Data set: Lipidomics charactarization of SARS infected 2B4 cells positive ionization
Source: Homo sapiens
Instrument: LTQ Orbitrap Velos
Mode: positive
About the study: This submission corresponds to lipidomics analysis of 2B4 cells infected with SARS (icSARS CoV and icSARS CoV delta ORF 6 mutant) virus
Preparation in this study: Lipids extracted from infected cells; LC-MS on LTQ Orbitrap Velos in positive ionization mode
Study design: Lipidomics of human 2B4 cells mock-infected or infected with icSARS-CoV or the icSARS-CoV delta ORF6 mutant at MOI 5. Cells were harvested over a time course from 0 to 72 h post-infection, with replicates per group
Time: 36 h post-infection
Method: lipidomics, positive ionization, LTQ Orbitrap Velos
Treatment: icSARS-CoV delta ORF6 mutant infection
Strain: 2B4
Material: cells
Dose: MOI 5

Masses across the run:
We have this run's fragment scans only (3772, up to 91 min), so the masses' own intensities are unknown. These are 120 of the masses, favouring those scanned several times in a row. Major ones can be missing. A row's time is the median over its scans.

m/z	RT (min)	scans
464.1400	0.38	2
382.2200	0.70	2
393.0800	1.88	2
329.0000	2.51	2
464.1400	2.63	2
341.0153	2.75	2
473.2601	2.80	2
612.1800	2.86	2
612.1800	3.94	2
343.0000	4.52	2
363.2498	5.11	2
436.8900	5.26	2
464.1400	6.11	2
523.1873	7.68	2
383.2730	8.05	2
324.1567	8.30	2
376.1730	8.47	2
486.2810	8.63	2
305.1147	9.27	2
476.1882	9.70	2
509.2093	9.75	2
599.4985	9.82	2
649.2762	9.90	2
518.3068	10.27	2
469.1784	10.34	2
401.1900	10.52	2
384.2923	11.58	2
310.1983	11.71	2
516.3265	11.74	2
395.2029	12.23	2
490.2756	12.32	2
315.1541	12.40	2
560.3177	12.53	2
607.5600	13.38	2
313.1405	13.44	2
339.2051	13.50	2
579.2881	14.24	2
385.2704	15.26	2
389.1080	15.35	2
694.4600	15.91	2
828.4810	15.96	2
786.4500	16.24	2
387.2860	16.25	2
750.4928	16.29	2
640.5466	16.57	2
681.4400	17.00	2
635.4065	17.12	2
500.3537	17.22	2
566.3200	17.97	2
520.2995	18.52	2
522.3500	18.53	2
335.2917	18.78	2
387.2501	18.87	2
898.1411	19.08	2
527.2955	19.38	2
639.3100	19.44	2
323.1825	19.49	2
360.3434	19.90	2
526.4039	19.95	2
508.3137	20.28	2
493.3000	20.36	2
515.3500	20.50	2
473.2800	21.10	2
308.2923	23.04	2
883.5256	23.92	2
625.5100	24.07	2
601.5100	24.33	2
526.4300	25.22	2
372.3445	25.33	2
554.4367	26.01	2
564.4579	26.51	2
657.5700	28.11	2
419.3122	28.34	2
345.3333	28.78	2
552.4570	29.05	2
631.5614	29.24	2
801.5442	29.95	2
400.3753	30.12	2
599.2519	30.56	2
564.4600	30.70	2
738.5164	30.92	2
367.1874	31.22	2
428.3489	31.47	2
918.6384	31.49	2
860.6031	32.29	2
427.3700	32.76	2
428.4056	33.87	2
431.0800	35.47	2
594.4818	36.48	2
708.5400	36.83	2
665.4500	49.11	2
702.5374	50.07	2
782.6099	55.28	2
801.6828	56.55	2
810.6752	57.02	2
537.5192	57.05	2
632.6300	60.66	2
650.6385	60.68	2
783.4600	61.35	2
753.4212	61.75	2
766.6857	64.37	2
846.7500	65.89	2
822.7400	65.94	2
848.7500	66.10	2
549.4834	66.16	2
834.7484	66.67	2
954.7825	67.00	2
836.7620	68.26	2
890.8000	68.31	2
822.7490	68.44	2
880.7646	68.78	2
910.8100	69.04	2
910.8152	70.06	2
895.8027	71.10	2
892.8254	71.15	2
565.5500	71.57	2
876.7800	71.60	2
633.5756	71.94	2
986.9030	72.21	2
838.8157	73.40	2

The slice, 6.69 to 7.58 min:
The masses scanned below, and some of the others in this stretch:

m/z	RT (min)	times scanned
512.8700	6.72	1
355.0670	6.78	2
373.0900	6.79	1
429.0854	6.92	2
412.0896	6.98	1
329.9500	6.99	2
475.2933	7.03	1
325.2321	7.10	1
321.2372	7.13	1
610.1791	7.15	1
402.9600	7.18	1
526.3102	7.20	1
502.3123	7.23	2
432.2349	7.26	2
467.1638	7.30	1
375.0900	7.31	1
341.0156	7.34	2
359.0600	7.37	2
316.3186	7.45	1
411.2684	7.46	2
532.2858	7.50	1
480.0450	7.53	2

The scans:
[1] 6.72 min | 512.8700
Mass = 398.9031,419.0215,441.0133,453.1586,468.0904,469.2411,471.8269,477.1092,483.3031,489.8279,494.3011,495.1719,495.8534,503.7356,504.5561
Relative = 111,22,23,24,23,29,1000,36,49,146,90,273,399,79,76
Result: Likely inorganic or metal-containing ion. A better scan would help confirm this.

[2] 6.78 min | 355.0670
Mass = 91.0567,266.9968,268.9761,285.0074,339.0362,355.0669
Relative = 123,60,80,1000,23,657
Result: Likely siloxane background ion.

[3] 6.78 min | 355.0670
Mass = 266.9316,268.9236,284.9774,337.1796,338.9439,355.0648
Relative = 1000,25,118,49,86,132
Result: Likely inorganic or metal-containing ion.

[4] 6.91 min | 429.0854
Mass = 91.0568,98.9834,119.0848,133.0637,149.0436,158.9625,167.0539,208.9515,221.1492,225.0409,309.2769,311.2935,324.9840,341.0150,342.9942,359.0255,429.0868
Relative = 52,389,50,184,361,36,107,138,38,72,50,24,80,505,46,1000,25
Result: Likely siloxane background ion.

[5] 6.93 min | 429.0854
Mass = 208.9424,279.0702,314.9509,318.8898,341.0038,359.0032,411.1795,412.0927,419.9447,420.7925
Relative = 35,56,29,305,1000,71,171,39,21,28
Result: Likely siloxane background ion. A better scan would help confirm this.

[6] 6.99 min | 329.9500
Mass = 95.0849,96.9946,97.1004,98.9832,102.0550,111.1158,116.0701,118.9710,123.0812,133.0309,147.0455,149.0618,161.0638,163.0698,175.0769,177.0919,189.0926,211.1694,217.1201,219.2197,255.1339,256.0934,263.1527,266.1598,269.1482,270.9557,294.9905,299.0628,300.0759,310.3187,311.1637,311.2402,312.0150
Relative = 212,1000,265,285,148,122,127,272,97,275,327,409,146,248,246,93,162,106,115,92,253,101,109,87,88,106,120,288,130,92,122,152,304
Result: By mass alone: 116.0701 C5H10NO2+, 111.1158 C8H15+, 97.1004 C7H13+, 95.0849 C7H11+. No confident formula. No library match.

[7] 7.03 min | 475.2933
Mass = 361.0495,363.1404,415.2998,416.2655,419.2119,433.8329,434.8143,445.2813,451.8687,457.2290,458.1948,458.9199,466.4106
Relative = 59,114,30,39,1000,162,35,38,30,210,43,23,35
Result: Tentative composition C28H44O4P+. A better scan would help confirm this. Some main peaks are unassigned, so the spectrum may be mixed.

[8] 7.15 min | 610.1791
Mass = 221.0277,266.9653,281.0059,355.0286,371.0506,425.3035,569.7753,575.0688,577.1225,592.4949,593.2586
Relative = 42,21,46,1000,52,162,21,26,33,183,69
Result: Likely siloxane background ion. A better scan would help confirm this.

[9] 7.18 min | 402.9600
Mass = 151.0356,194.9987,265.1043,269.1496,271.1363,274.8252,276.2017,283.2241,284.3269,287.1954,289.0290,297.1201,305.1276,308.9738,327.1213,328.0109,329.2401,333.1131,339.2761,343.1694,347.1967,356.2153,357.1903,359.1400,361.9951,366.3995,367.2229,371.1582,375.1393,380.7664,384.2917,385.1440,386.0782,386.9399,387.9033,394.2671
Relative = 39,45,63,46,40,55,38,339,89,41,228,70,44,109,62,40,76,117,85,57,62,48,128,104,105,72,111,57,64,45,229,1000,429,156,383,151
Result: Likely inorganic or metal-containing ion. A better scan would help confirm this.

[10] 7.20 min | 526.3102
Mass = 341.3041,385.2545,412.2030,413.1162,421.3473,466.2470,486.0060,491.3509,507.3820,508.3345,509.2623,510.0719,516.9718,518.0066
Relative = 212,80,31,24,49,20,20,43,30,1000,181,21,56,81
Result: Tentative composition C24H49NO9P+. Some main peaks are unassigned, so the spectrum may be mixed.

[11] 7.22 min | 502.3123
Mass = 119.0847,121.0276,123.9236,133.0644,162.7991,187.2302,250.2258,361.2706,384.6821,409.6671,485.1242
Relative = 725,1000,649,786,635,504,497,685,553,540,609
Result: Tentative composition C29H44NO6+.

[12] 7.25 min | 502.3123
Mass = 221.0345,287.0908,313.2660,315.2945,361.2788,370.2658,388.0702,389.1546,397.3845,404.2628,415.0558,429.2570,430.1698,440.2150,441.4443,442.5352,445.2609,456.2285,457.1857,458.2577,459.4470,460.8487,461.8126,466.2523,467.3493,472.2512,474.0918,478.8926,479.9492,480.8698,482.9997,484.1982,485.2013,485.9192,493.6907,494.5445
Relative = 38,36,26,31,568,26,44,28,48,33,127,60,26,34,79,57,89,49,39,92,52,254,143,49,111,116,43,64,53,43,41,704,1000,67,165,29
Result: Tentative composition C29H44NO6+. A better scan would help confirm this. Some main peaks are unassigned, so the spectrum may be mixed.

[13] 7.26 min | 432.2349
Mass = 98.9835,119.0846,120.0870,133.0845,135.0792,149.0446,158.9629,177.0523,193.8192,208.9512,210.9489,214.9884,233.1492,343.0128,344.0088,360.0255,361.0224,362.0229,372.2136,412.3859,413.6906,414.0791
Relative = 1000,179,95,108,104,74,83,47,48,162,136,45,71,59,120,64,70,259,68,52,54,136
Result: By mass alone: 149.0446 C6H5N4O+, 135.0792 C9H11O+, 133.0845 C6H13O3+, 119.0846 C9H11+. No confident formula. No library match.

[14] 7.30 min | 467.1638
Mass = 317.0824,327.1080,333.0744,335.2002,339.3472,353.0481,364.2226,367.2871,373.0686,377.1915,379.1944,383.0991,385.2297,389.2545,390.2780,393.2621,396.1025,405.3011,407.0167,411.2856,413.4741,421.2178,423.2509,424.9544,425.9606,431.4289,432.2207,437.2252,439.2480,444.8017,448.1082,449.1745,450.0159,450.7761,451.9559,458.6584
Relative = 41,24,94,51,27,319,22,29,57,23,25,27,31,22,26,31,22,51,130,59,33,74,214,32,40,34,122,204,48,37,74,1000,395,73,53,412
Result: Tentative composition C24H28NaO8+. Some main peaks are unassigned, so the spectrum may be mixed.

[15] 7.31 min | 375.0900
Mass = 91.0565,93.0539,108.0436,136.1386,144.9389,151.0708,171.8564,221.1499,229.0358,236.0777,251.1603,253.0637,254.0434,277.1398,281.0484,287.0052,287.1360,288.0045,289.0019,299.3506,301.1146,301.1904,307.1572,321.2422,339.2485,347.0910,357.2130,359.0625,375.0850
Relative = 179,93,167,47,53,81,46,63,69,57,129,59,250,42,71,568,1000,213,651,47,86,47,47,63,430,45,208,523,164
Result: By mass alone: 108.0436 C6H6NO+, 93.0539 C3H9O3+. No confident formula. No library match.

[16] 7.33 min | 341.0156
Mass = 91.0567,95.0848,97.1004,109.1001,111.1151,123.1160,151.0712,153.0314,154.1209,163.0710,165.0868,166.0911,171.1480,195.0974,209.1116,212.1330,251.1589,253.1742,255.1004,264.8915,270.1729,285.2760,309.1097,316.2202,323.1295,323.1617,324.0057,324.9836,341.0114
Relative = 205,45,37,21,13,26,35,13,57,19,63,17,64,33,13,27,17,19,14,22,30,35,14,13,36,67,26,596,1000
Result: By mass alone: 97.1004 C7H13+, 95.0848 C7H11+. No confident formula. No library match.

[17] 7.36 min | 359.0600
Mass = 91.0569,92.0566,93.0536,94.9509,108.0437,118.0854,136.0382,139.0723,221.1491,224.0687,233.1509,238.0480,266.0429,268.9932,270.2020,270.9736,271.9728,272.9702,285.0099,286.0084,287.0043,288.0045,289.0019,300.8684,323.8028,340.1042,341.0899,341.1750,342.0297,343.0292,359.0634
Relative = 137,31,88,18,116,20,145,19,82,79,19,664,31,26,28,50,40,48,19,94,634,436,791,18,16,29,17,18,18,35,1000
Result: By mass alone: 108.0437 C6H6NO+, 93.0536 C3H9O3+. No confident formula. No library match.

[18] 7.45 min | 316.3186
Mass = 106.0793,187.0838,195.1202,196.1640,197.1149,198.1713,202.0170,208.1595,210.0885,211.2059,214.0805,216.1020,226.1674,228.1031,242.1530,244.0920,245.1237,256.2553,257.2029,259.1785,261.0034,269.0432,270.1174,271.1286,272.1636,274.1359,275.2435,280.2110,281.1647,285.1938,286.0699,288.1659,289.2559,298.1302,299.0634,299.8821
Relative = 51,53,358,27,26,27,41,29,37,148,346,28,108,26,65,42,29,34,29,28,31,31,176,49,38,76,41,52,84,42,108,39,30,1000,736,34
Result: Tentative composition C19H42NO2+. Some main peaks are unassigned, so the spectrum may be mixed.

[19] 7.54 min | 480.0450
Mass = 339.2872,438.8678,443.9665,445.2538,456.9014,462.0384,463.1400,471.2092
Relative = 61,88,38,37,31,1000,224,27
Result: Likely inorganic or metal-containing ion. A better scan would help confirm this.

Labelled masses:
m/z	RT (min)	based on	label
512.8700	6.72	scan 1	probably an inorganic or metal-containing ion
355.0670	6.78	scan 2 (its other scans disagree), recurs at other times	probably a siloxane background ion (perhaps background, or a peak's tail)
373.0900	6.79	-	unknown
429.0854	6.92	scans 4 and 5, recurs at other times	probably a siloxane background ion (perhaps background, or a peak's tail)
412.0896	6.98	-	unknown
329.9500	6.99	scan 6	unknown
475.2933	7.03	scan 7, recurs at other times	tentatively C28H44O4P+ (the spectrum may be mixed) (perhaps background, or a peak's tail)
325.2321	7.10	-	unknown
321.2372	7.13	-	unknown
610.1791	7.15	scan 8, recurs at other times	probably a siloxane background ion (perhaps background, or a peak's tail)
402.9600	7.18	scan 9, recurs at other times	probably an inorganic or metal-containing ion (perhaps background, or a peak's tail)
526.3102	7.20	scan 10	tentatively C24H49NO9P+ (the spectrum may be mixed)
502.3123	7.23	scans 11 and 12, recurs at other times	tentatively C29H44NO6+ (perhaps background, or a peak's tail)
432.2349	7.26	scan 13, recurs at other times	unknown (perhaps background, or a peak's tail)
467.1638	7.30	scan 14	tentatively C24H28NaO8+ (the spectrum may be mixed)
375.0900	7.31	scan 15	unknown
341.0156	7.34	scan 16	unknown
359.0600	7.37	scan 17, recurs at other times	unknown (perhaps background, or a peak's tail)
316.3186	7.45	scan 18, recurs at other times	tentatively C19H42NO2+ (the spectrum may be mixed) (perhaps background, or a peak's tail)
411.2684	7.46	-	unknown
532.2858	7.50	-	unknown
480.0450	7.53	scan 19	probably an inorganic or metal-containing ion